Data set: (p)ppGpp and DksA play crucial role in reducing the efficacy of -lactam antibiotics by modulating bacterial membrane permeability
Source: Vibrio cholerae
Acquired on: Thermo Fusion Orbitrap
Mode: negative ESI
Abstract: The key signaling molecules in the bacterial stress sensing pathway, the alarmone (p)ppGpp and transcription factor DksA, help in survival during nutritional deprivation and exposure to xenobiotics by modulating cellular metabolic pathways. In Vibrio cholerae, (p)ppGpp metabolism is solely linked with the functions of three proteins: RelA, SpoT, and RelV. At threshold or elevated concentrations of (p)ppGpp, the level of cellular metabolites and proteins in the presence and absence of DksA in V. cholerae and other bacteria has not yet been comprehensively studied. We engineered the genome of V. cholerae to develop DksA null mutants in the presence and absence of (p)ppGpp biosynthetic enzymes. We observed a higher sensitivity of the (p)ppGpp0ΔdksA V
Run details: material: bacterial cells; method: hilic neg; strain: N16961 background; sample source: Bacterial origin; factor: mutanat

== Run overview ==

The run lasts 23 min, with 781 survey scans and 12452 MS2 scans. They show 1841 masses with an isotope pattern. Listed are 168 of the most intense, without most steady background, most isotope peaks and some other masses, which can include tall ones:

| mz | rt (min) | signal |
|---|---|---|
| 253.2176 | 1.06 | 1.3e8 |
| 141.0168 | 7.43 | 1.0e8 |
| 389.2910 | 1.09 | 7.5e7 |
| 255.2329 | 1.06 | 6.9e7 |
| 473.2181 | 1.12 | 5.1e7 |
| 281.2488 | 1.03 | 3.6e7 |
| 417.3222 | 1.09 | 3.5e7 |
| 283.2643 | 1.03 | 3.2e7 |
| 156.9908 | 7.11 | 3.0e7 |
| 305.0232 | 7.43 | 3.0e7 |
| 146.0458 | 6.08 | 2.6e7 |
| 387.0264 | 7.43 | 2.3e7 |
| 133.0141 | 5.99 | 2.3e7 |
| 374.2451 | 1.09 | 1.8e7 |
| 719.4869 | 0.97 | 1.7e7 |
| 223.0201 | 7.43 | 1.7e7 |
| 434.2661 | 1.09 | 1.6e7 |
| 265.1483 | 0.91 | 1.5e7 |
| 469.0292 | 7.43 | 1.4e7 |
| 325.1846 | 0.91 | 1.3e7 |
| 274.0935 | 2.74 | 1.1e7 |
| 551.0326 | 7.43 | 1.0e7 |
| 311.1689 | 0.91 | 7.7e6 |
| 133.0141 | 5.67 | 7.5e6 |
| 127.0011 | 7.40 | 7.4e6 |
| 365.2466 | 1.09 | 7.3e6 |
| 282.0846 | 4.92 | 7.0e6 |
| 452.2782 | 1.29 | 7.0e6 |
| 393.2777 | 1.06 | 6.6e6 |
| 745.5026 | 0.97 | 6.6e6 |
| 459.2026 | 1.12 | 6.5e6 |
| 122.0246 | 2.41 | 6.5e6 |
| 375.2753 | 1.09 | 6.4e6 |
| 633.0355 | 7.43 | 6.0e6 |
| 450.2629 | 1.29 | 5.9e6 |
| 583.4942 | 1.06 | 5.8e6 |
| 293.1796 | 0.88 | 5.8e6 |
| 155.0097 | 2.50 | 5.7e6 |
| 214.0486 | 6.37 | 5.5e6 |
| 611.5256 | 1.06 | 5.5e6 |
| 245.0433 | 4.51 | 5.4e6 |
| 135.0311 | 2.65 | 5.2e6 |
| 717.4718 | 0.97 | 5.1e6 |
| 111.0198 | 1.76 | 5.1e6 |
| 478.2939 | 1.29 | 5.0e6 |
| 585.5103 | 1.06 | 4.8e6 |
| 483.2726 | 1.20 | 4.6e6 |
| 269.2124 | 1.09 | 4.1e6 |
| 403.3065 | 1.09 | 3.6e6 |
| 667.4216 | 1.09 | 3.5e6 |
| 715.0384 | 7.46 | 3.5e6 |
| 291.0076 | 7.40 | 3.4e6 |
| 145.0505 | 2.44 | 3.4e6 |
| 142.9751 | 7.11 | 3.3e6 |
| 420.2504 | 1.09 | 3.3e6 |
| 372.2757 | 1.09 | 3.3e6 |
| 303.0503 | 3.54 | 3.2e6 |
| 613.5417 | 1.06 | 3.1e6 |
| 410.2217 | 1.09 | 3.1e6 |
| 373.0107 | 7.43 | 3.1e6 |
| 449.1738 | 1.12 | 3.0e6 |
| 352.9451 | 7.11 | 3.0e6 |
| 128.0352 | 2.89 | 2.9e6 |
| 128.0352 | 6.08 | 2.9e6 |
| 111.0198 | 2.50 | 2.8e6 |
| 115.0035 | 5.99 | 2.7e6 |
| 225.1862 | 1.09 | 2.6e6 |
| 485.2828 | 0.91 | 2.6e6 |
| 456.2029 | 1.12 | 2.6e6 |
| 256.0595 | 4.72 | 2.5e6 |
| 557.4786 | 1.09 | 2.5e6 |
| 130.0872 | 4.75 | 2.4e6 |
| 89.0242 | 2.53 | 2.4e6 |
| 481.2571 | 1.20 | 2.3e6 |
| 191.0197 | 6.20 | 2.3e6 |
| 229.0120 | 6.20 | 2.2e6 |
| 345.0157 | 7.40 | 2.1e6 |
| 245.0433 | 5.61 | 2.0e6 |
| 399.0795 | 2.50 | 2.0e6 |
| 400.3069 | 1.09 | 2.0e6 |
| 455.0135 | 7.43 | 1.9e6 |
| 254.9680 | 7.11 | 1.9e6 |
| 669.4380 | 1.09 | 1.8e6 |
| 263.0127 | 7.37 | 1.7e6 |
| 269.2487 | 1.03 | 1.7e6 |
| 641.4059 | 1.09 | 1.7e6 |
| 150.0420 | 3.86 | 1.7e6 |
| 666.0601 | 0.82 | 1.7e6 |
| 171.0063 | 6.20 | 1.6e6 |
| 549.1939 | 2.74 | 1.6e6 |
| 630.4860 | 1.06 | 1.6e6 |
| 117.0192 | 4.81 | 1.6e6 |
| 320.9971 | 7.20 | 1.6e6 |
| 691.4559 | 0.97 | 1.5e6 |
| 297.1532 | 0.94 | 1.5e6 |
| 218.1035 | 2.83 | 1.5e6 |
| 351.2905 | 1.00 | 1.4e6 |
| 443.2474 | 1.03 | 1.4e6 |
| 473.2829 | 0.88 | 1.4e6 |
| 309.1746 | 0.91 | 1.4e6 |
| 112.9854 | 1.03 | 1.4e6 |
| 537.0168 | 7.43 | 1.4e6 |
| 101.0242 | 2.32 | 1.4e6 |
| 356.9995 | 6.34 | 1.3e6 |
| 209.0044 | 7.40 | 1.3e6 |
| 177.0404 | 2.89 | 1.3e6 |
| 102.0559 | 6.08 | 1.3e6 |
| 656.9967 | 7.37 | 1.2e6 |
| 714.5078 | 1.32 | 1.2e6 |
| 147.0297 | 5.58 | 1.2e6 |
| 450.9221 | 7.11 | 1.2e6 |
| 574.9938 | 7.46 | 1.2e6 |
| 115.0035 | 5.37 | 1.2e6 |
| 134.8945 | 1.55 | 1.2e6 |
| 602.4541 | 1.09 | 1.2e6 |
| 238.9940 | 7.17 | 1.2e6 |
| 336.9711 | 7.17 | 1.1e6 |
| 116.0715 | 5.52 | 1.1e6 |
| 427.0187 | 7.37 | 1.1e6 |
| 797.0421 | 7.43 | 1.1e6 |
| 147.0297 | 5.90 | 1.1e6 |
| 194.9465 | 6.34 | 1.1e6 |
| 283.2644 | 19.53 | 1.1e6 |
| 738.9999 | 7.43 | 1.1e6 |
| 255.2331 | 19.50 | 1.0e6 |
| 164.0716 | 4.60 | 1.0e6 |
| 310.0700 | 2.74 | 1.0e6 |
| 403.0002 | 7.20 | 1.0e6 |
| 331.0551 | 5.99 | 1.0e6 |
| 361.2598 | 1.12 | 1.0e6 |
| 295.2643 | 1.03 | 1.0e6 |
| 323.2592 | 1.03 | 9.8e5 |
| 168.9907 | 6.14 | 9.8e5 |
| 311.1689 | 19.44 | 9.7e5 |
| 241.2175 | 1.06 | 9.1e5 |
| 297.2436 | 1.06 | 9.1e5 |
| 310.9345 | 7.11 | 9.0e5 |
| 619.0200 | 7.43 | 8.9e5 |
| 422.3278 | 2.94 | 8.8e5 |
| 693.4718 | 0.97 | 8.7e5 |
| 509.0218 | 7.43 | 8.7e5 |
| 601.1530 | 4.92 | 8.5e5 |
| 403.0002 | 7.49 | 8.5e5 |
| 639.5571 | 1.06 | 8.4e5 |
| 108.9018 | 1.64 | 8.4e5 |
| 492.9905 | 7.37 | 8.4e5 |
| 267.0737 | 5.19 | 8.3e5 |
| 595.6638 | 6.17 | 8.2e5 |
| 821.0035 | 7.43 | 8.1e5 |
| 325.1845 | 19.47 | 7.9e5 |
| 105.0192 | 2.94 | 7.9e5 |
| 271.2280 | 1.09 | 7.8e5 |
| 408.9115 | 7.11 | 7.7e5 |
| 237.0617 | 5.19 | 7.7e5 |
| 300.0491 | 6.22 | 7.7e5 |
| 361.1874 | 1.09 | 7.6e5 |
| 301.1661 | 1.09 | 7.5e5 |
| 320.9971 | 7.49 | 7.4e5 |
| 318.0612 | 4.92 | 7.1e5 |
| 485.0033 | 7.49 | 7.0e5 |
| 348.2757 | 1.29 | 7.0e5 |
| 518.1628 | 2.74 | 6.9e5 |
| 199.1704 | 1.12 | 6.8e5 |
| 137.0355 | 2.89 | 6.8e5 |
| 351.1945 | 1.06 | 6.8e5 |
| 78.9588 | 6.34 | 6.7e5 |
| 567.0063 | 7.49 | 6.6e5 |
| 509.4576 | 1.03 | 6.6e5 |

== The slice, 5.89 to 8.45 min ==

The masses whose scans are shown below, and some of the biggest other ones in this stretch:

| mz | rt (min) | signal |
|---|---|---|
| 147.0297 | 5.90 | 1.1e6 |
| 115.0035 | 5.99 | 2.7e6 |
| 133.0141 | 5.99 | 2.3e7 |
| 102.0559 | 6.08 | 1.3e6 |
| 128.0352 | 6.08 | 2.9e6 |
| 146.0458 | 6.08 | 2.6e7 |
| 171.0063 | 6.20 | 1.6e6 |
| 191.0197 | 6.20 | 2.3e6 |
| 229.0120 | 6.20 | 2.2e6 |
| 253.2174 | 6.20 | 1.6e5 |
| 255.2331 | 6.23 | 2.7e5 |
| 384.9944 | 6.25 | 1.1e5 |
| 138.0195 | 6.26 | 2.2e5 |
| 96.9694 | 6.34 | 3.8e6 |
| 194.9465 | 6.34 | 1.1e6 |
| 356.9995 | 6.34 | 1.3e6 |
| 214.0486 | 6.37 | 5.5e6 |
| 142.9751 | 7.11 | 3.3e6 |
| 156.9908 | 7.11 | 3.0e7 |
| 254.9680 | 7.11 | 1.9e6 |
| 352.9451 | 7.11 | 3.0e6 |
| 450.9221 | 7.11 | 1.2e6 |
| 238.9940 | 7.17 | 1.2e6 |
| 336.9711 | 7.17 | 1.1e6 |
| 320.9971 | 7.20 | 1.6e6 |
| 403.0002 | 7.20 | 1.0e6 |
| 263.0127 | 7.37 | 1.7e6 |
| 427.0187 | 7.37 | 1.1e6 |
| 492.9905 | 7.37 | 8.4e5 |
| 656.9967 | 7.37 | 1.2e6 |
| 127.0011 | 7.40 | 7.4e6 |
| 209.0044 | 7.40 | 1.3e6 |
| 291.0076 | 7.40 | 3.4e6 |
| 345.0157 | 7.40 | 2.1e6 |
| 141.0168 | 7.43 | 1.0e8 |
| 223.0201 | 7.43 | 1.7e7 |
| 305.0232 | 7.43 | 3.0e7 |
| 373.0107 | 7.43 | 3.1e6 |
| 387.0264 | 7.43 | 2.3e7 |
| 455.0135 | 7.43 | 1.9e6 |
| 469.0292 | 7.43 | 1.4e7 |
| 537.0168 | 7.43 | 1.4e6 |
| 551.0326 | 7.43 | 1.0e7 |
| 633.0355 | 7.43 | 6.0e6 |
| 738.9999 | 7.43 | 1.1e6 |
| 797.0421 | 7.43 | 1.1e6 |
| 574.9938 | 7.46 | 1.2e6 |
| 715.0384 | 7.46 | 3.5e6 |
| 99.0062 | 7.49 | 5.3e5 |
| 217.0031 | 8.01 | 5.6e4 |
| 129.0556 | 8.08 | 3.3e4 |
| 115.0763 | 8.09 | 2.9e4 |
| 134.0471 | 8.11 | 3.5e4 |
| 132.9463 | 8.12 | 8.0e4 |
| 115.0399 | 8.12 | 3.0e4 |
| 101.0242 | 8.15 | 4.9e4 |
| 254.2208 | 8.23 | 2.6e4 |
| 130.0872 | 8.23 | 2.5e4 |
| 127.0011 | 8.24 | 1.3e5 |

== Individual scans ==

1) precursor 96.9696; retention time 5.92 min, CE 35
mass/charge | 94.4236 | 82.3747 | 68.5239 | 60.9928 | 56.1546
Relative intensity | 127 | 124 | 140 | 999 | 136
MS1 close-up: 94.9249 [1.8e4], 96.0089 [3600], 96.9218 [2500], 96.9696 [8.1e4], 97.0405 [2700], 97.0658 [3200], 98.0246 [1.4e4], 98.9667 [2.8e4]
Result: Ion formula probably CH2ClO3-. A better scan would help confirm this.
Peak formulas, by exact mass: 60.9928 CHO3-
Candidates, with the chance of each: chloromethanetriol, OC(O)(O)Cl as [M-H]- 21%; Carbonic acid, O=C(O)O as [M+Cl]- 12%; something else 67%

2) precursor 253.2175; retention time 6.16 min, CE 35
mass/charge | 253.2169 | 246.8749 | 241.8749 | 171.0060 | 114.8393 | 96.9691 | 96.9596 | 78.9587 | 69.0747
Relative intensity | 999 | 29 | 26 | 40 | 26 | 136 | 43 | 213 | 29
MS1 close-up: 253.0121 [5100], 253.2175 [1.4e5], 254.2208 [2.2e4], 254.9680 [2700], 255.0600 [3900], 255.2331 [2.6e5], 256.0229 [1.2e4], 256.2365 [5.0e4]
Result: Ion formula C16H29O2-; adduct and structure open.

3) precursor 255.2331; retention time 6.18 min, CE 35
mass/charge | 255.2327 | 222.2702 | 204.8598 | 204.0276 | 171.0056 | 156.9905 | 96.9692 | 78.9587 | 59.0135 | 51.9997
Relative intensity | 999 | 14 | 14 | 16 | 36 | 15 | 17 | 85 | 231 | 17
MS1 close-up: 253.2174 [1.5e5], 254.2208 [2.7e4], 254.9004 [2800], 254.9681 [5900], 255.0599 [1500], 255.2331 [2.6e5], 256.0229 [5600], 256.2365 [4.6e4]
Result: Ion formula C16H31O2-; adduct and structure open. A better scan would help confirm this.
Peak formulas, by exact mass: 255.2327 C16H31O2- (precursor); 59.0135 C2H3O2-

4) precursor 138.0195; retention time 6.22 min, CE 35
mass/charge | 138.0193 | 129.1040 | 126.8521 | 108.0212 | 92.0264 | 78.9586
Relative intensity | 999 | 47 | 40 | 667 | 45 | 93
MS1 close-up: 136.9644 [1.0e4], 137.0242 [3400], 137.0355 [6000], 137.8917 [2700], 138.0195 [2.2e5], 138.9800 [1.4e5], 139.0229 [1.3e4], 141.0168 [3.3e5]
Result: Ion C6H4NO3-, likely [M-H]- of C6H5NO3; structure open.

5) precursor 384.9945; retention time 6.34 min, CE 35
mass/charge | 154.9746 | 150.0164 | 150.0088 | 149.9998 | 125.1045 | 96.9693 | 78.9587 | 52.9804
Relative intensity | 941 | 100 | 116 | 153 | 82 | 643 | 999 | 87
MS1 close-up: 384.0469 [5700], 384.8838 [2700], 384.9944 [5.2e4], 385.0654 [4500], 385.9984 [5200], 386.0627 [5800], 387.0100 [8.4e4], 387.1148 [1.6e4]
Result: Ion formula probably C7H15O14P2-.
Peak formulas, by exact mass: 154.9746 C2H4O6P-; 96.9693 H2O4P-; 78.9587 O3P-

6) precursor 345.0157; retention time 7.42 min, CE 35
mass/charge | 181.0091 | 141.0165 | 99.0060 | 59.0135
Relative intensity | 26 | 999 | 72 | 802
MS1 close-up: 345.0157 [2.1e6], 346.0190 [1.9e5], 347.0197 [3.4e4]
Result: Likely salt cluster ion: C8H13O9Na4-.

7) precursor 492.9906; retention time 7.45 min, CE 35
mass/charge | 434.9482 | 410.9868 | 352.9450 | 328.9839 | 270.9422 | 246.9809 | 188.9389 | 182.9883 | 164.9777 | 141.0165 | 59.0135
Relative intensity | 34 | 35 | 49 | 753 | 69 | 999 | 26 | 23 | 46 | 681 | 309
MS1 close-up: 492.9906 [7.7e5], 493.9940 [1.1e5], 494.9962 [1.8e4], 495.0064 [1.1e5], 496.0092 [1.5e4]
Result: Likely inorganic or metal-containing ion.

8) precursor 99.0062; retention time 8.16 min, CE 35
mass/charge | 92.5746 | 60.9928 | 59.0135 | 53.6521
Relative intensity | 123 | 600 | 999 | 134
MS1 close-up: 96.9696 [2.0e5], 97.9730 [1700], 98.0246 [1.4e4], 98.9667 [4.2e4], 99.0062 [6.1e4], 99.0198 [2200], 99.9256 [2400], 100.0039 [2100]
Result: Likely salt cluster ion: C2H4O3Na-. A better scan would help confirm this.

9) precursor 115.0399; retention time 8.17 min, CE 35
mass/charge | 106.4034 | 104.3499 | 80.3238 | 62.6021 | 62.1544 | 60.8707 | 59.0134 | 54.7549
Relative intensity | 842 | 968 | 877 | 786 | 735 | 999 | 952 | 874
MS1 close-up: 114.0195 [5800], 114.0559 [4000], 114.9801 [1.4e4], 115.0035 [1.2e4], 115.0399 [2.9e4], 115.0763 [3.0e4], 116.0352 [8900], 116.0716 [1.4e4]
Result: Ion formula C5H7O3-; adduct and structure open. A better scan would help confirm this. Some main peaks are unassigned, so the spectrum may be mixed. The spectrum may be mixed.

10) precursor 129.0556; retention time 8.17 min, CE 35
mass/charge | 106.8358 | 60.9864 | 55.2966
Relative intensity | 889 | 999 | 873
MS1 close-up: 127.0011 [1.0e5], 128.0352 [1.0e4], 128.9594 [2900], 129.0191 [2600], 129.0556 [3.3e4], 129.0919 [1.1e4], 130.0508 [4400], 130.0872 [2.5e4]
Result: Ion formula probably C6H9O3-. A better scan would help confirm this. Some main peaks are unassigned, so the spectrum may be mixed.

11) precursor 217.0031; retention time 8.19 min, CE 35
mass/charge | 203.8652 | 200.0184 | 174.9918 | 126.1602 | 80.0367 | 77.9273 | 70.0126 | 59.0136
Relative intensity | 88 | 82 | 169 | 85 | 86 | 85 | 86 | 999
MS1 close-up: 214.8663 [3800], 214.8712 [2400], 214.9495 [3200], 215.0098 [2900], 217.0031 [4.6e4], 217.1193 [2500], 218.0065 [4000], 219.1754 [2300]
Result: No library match. Formula candidates: C4H11O6P2- 0.38. Mass differences fit C2H2O to 174.9918.

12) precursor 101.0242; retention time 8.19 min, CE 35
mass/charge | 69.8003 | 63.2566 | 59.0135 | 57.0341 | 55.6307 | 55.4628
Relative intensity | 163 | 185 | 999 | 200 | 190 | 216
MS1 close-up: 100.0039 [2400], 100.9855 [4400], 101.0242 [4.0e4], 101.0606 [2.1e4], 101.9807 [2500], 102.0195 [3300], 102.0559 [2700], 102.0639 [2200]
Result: Ion formula C4H5O3-; adduct and structure open.
Peak formulas, by exact mass: 59.0135 C2H3O2-; 57.0341 C3H5O-

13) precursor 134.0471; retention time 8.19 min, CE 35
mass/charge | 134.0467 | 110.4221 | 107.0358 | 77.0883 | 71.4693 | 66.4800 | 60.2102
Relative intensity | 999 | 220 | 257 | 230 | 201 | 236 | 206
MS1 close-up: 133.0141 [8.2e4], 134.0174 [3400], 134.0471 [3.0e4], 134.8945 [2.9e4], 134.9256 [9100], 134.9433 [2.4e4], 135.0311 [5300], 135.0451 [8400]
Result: Ion formula C5H4N5-; adduct and structure open. A better scan would help confirm this.

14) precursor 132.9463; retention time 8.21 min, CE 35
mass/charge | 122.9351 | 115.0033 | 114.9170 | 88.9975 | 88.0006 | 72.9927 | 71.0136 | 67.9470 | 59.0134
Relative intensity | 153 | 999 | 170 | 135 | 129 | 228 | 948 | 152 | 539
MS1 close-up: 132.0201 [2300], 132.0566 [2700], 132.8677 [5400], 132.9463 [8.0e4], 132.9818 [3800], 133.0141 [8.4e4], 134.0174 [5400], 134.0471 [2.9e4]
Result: Ion formula probably CH3Cl2O3-. Another ion of the same compound would help confirm this. Some main peaks are unassigned, so the spectrum may be mixed. The spectrum may be mixed.

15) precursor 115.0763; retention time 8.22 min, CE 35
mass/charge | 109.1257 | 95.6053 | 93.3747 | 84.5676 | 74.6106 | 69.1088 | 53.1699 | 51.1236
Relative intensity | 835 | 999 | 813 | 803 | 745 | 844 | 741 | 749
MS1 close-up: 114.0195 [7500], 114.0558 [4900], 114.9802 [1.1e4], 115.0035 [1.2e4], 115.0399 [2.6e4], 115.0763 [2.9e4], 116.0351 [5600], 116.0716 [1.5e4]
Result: Ion formula probably C6H11O2-. A better scan would help confirm this. Some main peaks are unassigned, so the spectrum may be mixed. The spectrum may be mixed.

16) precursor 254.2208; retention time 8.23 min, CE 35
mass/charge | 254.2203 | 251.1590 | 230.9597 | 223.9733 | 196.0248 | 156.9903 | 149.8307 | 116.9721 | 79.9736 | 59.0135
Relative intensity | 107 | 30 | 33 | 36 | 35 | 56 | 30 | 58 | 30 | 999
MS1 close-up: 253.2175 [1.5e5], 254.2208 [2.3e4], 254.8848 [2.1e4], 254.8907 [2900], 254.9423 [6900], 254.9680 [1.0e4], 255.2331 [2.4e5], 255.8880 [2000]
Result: Ion formula probably C16H29O2-. What was isolated is the M+1 isotope of that ion. The spectrum may be mixed.

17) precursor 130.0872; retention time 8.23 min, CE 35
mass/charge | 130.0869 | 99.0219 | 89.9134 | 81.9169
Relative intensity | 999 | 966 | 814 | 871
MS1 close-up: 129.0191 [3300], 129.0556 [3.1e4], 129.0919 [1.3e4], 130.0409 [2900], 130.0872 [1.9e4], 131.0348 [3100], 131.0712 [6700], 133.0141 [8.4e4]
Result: Ion formula probably C6H12NO2-. Some main peaks are unassigned, so the spectrum may be mixed.

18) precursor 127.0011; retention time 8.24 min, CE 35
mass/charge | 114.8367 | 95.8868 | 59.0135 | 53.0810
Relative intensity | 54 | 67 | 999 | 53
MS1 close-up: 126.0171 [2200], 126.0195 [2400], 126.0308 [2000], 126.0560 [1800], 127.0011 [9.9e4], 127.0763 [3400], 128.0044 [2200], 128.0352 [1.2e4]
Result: Ion formula probably C3H4NaO4-. Another ion of the same compound would help confirm this.
Peak formulas, by exact mass: 59.0135 C2H3O2-

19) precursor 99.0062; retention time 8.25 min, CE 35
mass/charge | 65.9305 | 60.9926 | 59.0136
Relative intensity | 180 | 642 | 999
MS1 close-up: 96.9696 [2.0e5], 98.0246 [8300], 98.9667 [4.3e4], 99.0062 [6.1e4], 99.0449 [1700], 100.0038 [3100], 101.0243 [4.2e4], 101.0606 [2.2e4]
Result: Likely salt cluster ion: C2H4O3Na-. A better scan would help confirm this.

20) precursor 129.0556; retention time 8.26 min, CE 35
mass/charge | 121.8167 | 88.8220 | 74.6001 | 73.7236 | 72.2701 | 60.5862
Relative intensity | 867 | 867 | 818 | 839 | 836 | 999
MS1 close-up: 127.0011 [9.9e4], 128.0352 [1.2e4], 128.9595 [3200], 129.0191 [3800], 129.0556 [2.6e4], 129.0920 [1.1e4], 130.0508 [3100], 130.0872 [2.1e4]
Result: Ion formula probably C6H9O3-. A better scan would help confirm this. Some main peaks are unassigned, so the spectrum may be mixed.

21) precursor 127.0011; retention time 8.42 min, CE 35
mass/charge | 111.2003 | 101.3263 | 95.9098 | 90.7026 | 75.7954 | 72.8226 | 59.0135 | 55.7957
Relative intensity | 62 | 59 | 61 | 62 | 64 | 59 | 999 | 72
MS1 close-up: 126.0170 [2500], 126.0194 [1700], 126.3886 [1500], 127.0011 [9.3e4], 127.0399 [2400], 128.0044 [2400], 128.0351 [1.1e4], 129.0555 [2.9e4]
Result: Ion formula probably C3H4NaO4-. Another ion of the same compound would help confirm this.
Peak formulas, by exact mass: 59.0135 C2H3O2-

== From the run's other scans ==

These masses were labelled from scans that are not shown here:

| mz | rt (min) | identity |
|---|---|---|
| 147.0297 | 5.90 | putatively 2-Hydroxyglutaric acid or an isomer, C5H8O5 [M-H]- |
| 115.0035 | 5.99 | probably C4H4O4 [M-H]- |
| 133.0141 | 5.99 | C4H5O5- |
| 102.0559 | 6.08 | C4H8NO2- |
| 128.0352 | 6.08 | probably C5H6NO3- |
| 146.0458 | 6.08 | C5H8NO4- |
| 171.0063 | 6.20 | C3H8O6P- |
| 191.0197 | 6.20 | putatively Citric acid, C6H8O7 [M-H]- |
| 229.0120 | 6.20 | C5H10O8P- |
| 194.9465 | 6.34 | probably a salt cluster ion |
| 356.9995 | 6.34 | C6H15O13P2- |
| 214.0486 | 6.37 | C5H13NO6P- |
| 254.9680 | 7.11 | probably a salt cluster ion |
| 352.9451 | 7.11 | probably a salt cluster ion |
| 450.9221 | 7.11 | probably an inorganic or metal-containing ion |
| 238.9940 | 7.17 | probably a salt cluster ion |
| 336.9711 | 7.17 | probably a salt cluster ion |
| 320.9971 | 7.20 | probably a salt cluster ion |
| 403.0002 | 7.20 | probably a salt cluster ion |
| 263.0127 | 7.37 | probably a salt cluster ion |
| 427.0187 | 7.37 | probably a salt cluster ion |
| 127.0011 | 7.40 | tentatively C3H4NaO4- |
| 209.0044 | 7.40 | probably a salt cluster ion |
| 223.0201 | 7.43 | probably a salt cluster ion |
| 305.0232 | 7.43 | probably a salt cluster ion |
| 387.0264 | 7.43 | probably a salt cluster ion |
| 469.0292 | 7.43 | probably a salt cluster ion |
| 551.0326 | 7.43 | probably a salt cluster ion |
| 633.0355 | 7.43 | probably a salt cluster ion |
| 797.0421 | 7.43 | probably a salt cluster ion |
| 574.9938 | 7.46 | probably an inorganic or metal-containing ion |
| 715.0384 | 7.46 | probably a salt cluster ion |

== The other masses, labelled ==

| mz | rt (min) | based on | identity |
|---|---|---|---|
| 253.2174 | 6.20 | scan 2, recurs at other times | probably C16H29O2- (perhaps background, or a peak's tail) |
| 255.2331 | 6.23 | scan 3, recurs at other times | probably C16H31O2- (perhaps background, or a peak's tail) |
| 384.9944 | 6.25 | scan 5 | tentatively C7H15O14P2- |
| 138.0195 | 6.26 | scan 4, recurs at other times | probably C6H5NO3 [M-H]- (perhaps background, or a peak's tail) |
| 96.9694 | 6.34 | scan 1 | tentatively CH2ClO3- |
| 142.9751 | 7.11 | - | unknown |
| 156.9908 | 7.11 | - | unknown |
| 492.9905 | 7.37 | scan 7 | probably an inorganic or metal-containing ion |
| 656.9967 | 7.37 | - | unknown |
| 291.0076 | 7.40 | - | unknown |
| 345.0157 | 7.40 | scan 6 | probably a salt cluster ion |
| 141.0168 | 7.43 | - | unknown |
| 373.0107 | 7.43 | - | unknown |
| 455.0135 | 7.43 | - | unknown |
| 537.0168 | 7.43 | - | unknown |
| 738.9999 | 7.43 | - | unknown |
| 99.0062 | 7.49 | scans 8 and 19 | probably a salt cluster ion |
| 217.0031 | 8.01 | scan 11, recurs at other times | unknown (perhaps background, or a peak's tail) |
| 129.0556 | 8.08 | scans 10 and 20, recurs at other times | tentatively C6H9O3- (the spectrum may be mixed) (perhaps background, or a peak's tail) |
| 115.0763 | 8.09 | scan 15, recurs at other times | tentatively C6H11O2- (the spectrum may be mixed) (perhaps background, or a peak's tail) |
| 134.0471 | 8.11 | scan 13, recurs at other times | probably C5H4N5- (perhaps background, or a peak's tail) |
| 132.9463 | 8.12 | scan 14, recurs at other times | tentatively CH3Cl2O3- (the spectrum may be mixed) (perhaps background, or a peak's tail) |
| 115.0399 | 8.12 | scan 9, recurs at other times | probably C5H7O3- (the spectrum may be mixed) (perhaps background, or a peak's tail) |
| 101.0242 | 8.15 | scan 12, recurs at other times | C4H5O3- (perhaps background, or a peak's tail) |
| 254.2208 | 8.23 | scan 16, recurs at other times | perhaps an isotope peak of C16H29O2- (perhaps background, or a peak's tail) |
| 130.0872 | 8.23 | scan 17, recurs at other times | tentatively C6H12NO2- (the spectrum may be mixed) (perhaps background, or a peak's tail) |
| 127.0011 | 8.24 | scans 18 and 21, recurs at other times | tentatively C3H4NaO4- (perhaps background, or a peak's tail) |